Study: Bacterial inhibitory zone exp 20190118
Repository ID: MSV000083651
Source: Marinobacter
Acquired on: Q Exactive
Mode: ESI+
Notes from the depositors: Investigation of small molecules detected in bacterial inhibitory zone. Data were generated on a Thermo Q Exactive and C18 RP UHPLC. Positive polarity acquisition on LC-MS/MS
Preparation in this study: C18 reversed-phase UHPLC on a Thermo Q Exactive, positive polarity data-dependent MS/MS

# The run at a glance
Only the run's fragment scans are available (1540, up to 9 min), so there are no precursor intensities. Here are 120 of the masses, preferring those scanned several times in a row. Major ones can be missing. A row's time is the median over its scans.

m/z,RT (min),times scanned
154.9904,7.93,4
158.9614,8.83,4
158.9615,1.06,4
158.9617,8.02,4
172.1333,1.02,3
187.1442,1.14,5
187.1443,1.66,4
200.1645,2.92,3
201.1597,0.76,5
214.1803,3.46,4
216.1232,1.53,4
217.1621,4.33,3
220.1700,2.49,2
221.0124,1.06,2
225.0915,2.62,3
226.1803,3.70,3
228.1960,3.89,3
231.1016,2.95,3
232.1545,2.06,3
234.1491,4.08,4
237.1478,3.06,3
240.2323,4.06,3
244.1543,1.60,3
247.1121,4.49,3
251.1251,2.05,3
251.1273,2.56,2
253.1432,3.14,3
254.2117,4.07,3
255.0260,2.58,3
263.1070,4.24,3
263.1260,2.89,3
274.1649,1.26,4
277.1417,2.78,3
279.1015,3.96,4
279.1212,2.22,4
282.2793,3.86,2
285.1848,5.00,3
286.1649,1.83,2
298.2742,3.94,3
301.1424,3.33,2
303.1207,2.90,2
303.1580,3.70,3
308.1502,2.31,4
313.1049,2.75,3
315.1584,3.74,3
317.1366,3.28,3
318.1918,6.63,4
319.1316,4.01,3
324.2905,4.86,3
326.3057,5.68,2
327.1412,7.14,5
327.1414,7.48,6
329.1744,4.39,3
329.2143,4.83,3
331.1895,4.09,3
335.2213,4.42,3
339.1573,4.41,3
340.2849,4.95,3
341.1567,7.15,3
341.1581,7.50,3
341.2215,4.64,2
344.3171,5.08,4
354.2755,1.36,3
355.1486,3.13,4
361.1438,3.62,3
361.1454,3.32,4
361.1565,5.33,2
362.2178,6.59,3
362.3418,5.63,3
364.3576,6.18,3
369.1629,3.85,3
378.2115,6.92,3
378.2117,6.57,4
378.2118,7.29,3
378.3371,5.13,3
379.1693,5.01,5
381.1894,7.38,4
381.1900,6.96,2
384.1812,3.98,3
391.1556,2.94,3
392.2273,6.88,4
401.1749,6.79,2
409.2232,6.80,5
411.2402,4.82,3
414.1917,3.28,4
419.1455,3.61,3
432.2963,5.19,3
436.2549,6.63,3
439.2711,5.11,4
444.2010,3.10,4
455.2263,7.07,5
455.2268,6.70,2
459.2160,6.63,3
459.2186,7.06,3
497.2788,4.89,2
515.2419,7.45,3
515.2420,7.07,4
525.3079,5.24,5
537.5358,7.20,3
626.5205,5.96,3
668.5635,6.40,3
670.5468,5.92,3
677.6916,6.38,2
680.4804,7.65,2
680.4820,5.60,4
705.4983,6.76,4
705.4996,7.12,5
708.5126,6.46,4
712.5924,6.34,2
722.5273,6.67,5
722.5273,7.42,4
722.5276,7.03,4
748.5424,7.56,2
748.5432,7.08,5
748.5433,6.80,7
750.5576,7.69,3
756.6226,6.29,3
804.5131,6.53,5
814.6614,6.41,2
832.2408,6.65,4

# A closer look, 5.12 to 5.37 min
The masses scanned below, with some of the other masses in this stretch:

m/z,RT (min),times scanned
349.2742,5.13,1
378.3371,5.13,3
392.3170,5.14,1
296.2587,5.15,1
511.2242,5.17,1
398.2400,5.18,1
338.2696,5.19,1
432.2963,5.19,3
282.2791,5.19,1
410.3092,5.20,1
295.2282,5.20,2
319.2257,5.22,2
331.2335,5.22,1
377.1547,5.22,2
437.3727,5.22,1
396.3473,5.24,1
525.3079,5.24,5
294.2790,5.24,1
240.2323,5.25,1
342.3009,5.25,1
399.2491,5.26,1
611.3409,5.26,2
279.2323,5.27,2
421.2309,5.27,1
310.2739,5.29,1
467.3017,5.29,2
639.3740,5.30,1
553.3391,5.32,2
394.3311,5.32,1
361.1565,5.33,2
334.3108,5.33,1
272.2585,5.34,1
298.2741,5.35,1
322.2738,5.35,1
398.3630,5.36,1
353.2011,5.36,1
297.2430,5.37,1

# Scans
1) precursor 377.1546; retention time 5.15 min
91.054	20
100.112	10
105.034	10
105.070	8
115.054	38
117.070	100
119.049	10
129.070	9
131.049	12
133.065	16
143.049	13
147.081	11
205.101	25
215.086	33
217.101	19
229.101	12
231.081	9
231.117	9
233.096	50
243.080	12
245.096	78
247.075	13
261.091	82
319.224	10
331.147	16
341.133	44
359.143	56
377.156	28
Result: Composition C27H21O2+; not identified further. Confidence 0.97.
Peak formulas, by exact mass: 377.156 C27H21O2+ precursor; 359.143 C27H19O+; 341.133 C27H17+; 331.147 C26H19+; 261.091 C18H13O2+; 247.075 C17H11O2+; 245.096 C18H13O+; 243.080 C18H11O+; 233.096 C17H13O+; 231.117 C18H15+; 231.081 C17H11O+; 229.101 C18H13+; 217.101 C17H13+; 215.086 C17H11+; 205.101 C16H13+; 147.081 C10H11O+; 143.049 C10H7O+; 133.065 C9H9O+; 131.049 C9H7O+; 129.070 C10H9+; 119.049 C8H7O+; 117.070 C9H9+; 115.054 C9H7+; 105.070 C8H9+; 105.034 C7H5O+; 91.054 C7H7+

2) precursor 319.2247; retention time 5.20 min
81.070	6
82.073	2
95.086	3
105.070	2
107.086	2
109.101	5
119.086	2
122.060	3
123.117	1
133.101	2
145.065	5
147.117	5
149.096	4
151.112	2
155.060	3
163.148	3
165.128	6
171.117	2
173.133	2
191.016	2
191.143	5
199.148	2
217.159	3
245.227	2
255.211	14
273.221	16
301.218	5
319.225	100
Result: Composition C20H31O3+; not identified further. Confidence 1.00. Likely class: Prenol lipids.
Peak formulas, by exact mass: 319.225 C20H31O3+ precursor; 301.218 C20H29O2+; 273.221 C19H29O+; 255.211 C19H27+; 245.227 C18H29+; 217.159 C15H21O+; 199.148 C15H19+; 191.143 C13H19O+; 173.133 C13H17+; 171.117 C13H15+; 165.128 C11H17O+; 163.148 C12H19+; 151.112 C10H15O+; 149.096 C10H13O+; 147.117 C11H15+; 145.065 C10H9O+; 133.101 C10H13+; 123.117 C9H15+; 119.086 C9H11+; 109.101 C8H13+; 107.086 C8H11+; 105.070 C8H9+; 95.086 C7H11+; 81.070 C6H9+

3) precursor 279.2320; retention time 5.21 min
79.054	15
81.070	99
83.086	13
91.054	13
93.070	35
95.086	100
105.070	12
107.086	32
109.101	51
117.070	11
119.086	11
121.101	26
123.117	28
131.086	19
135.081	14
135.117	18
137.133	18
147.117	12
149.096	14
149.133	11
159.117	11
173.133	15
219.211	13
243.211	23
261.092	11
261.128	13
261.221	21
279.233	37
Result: Composition C18H31O2+; not identified further. Confidence 1.00. Likely class: Fatty Acyls.
Peak formulas, by exact mass: 279.233 C18H31O2+ precursor; 261.221 C18H29O+; 243.211 C18H27+; 219.211 C16H27+; 149.133 C11H17+; 149.096 C10H13O+; 147.117 C11H15+; 137.133 C10H17+; 135.117 C10H15+; 135.081 C9H11O+; 131.086 C10H11+; 123.117 C9H15+; 121.101 C9H13+; 119.086 C9H11+; 117.070 C9H9+; 109.101 C8H13+; 107.086 C8H11+; 105.070 C8H9+; 95.086 C7H11+; 93.070 C7H9+; 91.054 C7H7+; 83.086 C6H11+; 81.070 C6H9+; 79.054 C6H7+

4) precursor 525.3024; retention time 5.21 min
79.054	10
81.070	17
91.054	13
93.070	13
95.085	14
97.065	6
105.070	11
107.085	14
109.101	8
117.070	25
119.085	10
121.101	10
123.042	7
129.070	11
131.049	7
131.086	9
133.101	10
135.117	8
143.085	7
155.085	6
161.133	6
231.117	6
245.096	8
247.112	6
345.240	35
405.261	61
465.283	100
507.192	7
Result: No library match. Formula candidates: C26H46NaO9+ 0.12. Mass differences fit C2H4O2 to 465.283, C6H12O6 to 345.240. Fragments with one fitting formula: 161.133 C12H17+, 143.085 C11H11+, 135.117 C10H15+, 133.101 C10H13+, 131.086 C10H11+, 121.101 C9H13+, 119.085 C9H11+, 117.070 C9H9+, 109.101 C8H13+, 105.070 C8H9+, 93.070 C7H9+, 81.070 C6H9+, 79.054 C6H7+.

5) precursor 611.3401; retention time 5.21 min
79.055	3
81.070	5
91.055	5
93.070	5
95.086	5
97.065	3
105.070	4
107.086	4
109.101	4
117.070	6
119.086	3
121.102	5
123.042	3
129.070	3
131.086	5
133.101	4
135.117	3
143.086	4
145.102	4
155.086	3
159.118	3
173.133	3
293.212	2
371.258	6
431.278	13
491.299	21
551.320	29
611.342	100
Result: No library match. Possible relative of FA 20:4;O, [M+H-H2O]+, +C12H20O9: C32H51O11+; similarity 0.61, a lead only. Formula candidates: C32H51O11+ 0.13. Mass differences fit C2H4O2 to 551.320, C6H12O6 to 431.278. Fragments with one fitting formula: 173.133 C13H17+, 159.118 C12H15+, 155.086 C12H11+, 145.102 C11H13+, 143.086 C11H11+, 133.101 C10H13+, 131.086 C10H11+, 129.070 C10H9+, 121.102 C9H13+, 119.086 C9H11+, 117.070 C9H9+, 109.101 C8H13+, 107.086 C8H11+, 105.070 C8H9+, 95.086 C7H11+, 93.070 C7H9+, 91.055 C7H7+, 81.070 C6H9+, 79.055 C6H7+. Possible markers: 91.055 (benzyl or tropylium).

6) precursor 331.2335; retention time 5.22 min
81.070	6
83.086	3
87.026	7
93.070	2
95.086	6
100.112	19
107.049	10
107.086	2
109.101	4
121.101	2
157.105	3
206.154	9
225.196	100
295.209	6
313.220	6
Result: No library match. Formula candidates: C15H31N4O4+ 0.61. The first would be C15H30N4O4 as [M+H]+. Assuming C15H31N4O4+: peaks explained: 225.196 C13H25N2O+, 206.154 C13H20NO+, 107.049 C7H7O+, 100.112 C6H14N+, 95.086 C7H11+, 81.070 C6H9+.

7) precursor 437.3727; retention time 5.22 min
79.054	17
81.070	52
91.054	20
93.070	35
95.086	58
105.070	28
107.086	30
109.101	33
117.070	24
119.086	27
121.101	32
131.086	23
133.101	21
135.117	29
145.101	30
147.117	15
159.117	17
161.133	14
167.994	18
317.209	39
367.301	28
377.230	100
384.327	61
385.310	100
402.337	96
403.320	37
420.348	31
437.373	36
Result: Composition C26H49N2O3+; not identified further. This ion alone may not settle the call. Confidence 0.95.
Peak formulas, by exact mass: 437.373 C26H49N2O3+ precursor; 420.348 C26H46NO3+; 402.337 C26H44NO2+; 384.327 C26H42NO+; 161.133 C12H17+; 159.117 C12H15+; 147.117 C11H15+; 145.101 C11H13+; 135.117 C10H15+; 133.101 C10H13+; 131.086 C10H11+; 121.101 C9H13+; 119.086 C9H11+; 117.070 C9H9+; 109.101 C8H13+; 107.086 C8H11+; 105.070 C8H9+; 95.086 C7H11+; 93.070 C7H9+; 91.054 C7H7+; 81.070 C6H9+; 79.054 C6H7+

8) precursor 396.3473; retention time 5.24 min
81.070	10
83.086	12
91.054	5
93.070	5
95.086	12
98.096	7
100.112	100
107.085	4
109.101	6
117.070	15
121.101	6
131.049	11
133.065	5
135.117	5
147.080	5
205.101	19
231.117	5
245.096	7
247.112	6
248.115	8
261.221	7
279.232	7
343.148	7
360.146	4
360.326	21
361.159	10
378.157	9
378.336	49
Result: Likely formula C24H45NO3 ([M+H]+, ion C24H46NO3+). Confidence 0.86.
Peak formulas, by exact mass: 378.336 C24H44NO2+; 360.326 C24H42NO+; 279.232 C18H31O2+; 147.080 C10H11O+; 135.117 C10H15+; 133.065 C9H9O+; 131.049 C9H7O+; 121.101 C9H13+; 117.070 C9H9+; 109.101 C8H13+; 100.112 C6H14N+; 98.096 C6H12N+; 95.086 C7H11+; 93.070 C7H9+; 91.054 C7H7+; 83.086 C6H11+; 81.070 C6H9+

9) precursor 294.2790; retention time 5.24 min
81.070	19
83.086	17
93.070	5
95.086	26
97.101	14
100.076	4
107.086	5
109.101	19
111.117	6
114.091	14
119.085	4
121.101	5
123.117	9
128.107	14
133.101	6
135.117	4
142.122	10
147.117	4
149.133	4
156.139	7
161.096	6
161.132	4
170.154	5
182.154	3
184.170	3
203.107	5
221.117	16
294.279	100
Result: A weak lead: FA 18:2 amide of methylamine, C19H35NO, [M+H]+. Confidence 0.69.
Peak formulas, by exact mass: 294.279 C19H36NO+ precursor; 184.170 C11H22NO+; 182.154 C11H20NO+; 170.154 C10H20NO+; 161.132 C12H17+; 156.139 C9H18NO+; 149.133 C11H17+; 147.117 C11H15+; 142.122 C8H16NO+; 135.117 C10H15+; 133.101 C10H13+; 128.107 C7H14NO+; 123.117 C9H15+; 121.101 C9H13+; 119.085 C9H11+; 114.091 C6H12NO+; 111.117 C8H15+; 109.101 C8H13+; 107.086 C8H11+; 100.076 C5H10NO+; 97.101 C7H13+; 95.086 C7H11+; 93.070 C7H9+; 83.086 C6H11+; 81.070 C6H9+

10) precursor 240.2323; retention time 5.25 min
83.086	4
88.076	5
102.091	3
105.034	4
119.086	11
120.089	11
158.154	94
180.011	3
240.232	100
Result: Likely formula C15H29NO ([M+H]+, ion C15H30NO+). Confidence 0.97.
Peak formulas, by exact mass: 240.232 C15H30NO+ precursor; 158.154 C9H20NO+; 119.086 C9H11+; 88.076 C4H10NO+
Chance of each structure for C15H29NO [M+H]+: N-cyclohexylnonanamide, CCCCCCCCC(=O)NC1CCCCC1 (in silico): 0.15; none of these: 0.85

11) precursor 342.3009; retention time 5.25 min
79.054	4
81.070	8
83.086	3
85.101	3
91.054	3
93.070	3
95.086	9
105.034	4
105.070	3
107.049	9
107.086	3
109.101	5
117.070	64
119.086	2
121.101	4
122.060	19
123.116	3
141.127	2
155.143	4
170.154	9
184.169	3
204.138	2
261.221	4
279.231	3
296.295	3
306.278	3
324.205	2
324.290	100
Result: Likely formula C20H39NO3 ([M+H]+, ion C20H40NO3+). Confidence 0.93.
Peak formulas, by exact mass: 324.290 C20H38NO2+; 261.221 C18H29O+; 170.154 C10H20NO+; 155.143 C10H19O+; 122.060 C7H8NO+; 121.101 C9H13+; 117.070 C9H9+; 109.101 C8H13+; 107.049 C7H7O+; 105.034 C7H5O+; 95.086 C7H11+; 81.070 C6H9+; 79.054 C6H7+

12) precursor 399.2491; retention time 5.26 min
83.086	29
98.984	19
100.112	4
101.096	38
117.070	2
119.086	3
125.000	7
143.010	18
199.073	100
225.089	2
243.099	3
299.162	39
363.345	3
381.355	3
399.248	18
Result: Tri(butoxyethyl)phosphate, C18H39O7P, [M+H]+, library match (level 2). SMILES CCCCOCCOP(=O)(OCCOCCCC)OCCOCCCC. Compound class: Organic phosphoric acids and derivatives.
Peak formulas, by exact mass: 399.248 C18H40O7P+ precursor; 299.162 C12H28O6P+; 243.099 C8H20O6P+; 225.089 C8H18O5P+; 199.073 C6H16O5P+; 143.010 C2H8O5P+; 125.000 C2H6O4P+; 101.096 C6H13O+; 98.984 H4O4P+; 83.086 C6H11+

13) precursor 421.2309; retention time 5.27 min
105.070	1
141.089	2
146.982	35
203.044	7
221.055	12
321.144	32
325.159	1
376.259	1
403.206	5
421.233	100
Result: Comes out with scan 12, and the two masses fit one molecule, C18H39O7P, as [M+H]+ there and [M+Na]+ here. That would make the ion C18H39NaO7P+.
Peak formulas, by exact mass: 421.233 C18H39NaO7P+ precursor; 321.144 C12H27NaO6P+; 221.055 C6H15NaO5P+; 203.044 C6H13NaO4P+; 146.982 C2H5NaO4P+; 141.089 C6H14NaO2+; 105.070 C8H9+
Chance of each structure for C18H39O7P [M+Na]+: Tri(butoxyethyl)phosphate, CCCCOCCOP(=O)(OCCOCCCC)OCCOCCCC: 0.17; none of these: 0.83

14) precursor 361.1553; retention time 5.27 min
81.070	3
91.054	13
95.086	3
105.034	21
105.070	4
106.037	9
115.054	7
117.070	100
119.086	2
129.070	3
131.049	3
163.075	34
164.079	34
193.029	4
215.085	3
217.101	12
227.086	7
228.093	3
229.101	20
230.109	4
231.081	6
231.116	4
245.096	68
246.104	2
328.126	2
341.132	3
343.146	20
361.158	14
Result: Tentative composition C27H21O+. A better scan would help confirm this. Confidence 0.67.
Peak formulas, by exact mass: 361.158 C27H21O+ precursor; 343.146 C27H19+; 245.096 C18H13O+; 231.081 C17H11O+; 229.101 C18H13+; 227.086 C18H11+; 217.101 C17H13+; 117.070 C9H9+; 115.054 C9H7+; 105.070 C8H9+; 105.034 C7H5O+; 91.054 C7H7+

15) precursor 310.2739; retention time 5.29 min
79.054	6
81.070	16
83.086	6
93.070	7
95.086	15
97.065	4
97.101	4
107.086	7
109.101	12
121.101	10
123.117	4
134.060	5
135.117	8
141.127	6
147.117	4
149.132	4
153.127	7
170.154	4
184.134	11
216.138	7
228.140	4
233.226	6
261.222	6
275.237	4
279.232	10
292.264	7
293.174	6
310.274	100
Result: Composition C19H36NO2+; not identified further. Confidence 0.99.
Peak formulas, by exact mass: 310.274 C19H36NO2+ precursor; 292.264 C19H34NO+; 279.232 C18H31O2+; 275.237 C19H31O+; 261.222 C18H29O+; 233.226 C17H29+; 184.134 C10H18NO2+; 170.154 C10H20NO+; 153.127 C10H17O+; 149.132 C11H17+; 147.117 C11H15+; 141.127 C9H17O+; 135.117 C10H15+; 123.117 C9H15+; 121.101 C9H13+; 109.101 C8H13+; 107.086 C8H11+; 97.101 C7H13+; 97.065 C6H9O+; 95.086 C7H11+; 93.070 C7H9+; 83.086 C6H11+; 81.070 C6H9+; 79.054 C6H7+

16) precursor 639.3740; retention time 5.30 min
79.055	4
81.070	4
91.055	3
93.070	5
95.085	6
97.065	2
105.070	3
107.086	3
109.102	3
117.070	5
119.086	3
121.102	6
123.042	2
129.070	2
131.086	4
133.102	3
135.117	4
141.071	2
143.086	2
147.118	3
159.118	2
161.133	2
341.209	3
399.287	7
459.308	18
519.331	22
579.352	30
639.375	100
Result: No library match. Formula candidates: C34H55O11+ 0.17. Mass differences fit C2H4O2 to 579.352, C6H12O6 to 459.308. Fragments with one fitting formula: 161.133 C12H17+, 159.118 C12H15+, 147.118 C11H15+, 143.086 C11H11+, 141.071 C11H9+, 135.117 C10H15+, 133.102 C10H13+, 131.086 C10H11+, 129.070 C10H9+, 121.102 C9H13+, 119.086 C9H11+, 117.070 C9H9+, 109.102 C8H13+, 107.086 C8H11+, 105.070 C8H9+, 95.085 C7H11+, 93.070 C7H9+, 91.055 C7H7+, 81.070 C6H9+, 79.055 C6H7+.

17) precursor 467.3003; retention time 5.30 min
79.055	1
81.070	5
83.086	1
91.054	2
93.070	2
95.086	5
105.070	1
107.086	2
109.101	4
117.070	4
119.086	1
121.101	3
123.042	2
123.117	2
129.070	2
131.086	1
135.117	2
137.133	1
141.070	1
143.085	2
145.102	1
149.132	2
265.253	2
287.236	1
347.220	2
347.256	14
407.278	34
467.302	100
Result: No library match. Formula candidates: C26H43O7+ 0.44. Mass differences fit C2H4O2 to 407.278. Fragments with one fitting formula: 149.132 C11H17+, 135.117 C10H15+, 129.070 C10H9+, 123.117 C9H15+, 121.101 C9H13+, 117.070 C9H9+, 109.101 C8H13+, 95.086 C7H11+, 93.070 C7H9+, 91.054 C7H7+, 81.070 C6H9+.

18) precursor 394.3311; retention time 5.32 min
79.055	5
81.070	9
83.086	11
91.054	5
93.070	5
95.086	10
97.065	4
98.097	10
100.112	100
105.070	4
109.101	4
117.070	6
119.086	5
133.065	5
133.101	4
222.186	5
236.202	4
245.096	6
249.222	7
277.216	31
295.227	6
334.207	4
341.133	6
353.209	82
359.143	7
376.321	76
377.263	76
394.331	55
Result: Likely formula C24H43NO3 ([M+H]+, ion C24H44NO3+). Confidence 0.91.
Peak formulas, by exact mass: 394.331 C24H44NO3+ precursor; 376.321 C24H42NO2+; 295.227 C18H31O3+; 277.216 C18H29O2+; 249.222 C17H29O+; 236.202 C15H26NO+; 222.186 C14H24NO+; 133.101 C10H13+; 133.065 C9H9O+; 119.086 C9H11+; 117.070 C9H9+; 109.101 C8H13+; 105.070 C8H9+; 100.112 C6H14N+; 98.097 C6H12N+; 95.086 C7H11+; 93.070 C7H9+; 91.054 C7H7+; 83.086 C6H11+; 81.070 C6H9+; 79.055 C6H7+

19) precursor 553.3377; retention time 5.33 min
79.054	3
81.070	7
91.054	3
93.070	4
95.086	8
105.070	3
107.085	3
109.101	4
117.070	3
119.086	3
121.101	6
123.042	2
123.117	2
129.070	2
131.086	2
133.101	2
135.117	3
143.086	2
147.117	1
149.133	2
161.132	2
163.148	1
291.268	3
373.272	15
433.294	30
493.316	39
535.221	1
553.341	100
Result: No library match. Formula candidates: C30H49O9+ 0.69; C31H45N4O5+ 0.14. Assuming C30H49O9+: fragments: 493.316 C28H45O7+, 433.294 C26H41O5+, 373.272 C24H37O3+, 291.268 C20H35O+, 161.132 C12H17+, 149.133 C11H17+, 135.117 C10H15+, 133.101 C10H13+, 131.086 C10H11+, 129.070 C10H9+, 123.117 C9H15+, 121.101 C9H13+, 119.086 C9H11+, 117.070 C9H9+, 109.101 C8H13+, 107.085 C8H11+, 105.070 C8H9+, 95.086 C7H11+, 93.070 C7H9+, 91.054 C7H7+, 81.070 C6H9+, 79.054 C6H7+. Mass differences fit C2H4O2 to 493.316, C6H12O6 to 373.272.

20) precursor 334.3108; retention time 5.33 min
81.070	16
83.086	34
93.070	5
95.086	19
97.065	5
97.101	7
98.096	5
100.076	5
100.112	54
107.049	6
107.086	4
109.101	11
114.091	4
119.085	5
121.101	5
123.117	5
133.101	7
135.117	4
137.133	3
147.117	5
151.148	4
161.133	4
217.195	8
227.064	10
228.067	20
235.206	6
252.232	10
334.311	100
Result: Composition C22H40NO+; not identified further. Confidence 0.91.
Peak formulas, by exact mass: 334.311 C22H40NO+ precursor; 252.232 C16H30NO+; 235.206 C16H27O+; 217.195 C16H25+; 161.133 C12H17+; 151.148 C11H19+; 147.117 C11H15+; 137.133 C10H17+; 135.117 C10H15+; 133.101 C10H13+; 123.117 C9H15+; 121.101 C9H13+; 119.085 C9H11+; 114.091 C6H12NO+; 109.101 C8H13+; 107.086 C8H11+; 107.049 C7H7O+; 100.112 C6H14N+; 100.076 C5H10NO+; 98.096 C6H12N+; 97.101 C7H13+; 97.065 C6H9O+; 95.086 C7H11+; 93.070 C7H9+; 83.086 C6H11+; 81.070 C6H9+

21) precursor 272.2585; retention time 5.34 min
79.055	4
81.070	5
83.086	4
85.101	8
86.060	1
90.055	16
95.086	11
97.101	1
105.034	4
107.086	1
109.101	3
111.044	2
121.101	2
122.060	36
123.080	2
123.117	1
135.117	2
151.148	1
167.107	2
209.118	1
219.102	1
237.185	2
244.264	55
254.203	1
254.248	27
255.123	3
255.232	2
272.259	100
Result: A weak lead: NAE 14:0, C16H33NO2, [M+H]+. Confidence 0.51.
Peak formulas, by exact mass: 272.259 C16H34NO2+ precursor; 255.232 C16H31O2+; 254.248 C16H32NO+; 244.264 C15H34NO+; 109.101 C8H13+; 95.086 C7H11+; 90.055 C3H8NO2+; 85.101 C6H13+; 83.086 C6H11+; 81.070 C6H9+; 79.055 C6H7+

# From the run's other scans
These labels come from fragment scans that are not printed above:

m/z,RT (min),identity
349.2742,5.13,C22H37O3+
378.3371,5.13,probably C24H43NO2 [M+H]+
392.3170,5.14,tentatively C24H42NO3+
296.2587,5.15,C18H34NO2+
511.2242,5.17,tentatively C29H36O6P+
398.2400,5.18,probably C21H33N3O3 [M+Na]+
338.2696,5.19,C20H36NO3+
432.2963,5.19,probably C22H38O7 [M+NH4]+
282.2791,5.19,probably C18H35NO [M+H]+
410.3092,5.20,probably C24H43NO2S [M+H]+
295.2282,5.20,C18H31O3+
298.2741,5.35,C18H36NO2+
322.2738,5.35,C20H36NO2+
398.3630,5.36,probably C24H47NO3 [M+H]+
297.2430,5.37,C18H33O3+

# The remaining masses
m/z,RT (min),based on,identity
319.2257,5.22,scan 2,C20H31O3+
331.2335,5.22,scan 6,unknown
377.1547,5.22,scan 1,C27H21O2+
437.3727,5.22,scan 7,probably C26H49N2O3+
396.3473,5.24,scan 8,probably C24H45NO3 [M+H]+
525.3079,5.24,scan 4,unknown
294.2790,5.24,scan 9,"tentatively FA 18:2 amide of methylamine, C19H35NO [M+H]+"
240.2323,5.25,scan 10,probably C15H29NO [M+H]+
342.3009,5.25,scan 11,probably C20H39NO3 [M+H]+
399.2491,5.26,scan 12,"putatively Tri(butoxyethyl)phosphate, C18H39O7P [M+H]+, usually a lab contaminant"
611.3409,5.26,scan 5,unknown
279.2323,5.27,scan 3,C18H31O2+
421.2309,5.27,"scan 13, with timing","probably [M+Na]+ of the molecule that gives 399.2491 (putatively Tri(butoxyethyl)phosphate), usually a lab contaminant"
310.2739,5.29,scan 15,C19H36NO2+
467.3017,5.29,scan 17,unknown
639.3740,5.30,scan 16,unknown
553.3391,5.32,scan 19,unknown
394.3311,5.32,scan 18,probably C24H43NO3 [M+H]+
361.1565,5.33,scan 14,tentatively C27H21O+
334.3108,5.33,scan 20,C22H40NO+
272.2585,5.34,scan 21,"tentatively NAE 14:0, C16H33NO2 [M+H]+"
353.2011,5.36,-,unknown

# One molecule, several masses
- At 5.26 min, 2 masses probably come from one molecule, putatively Tri(butoxyethyl)phosphate (C18H39O7P), usually a lab contaminant: 399.2491 [M+H]+ and 421.2309 [M+Na]+.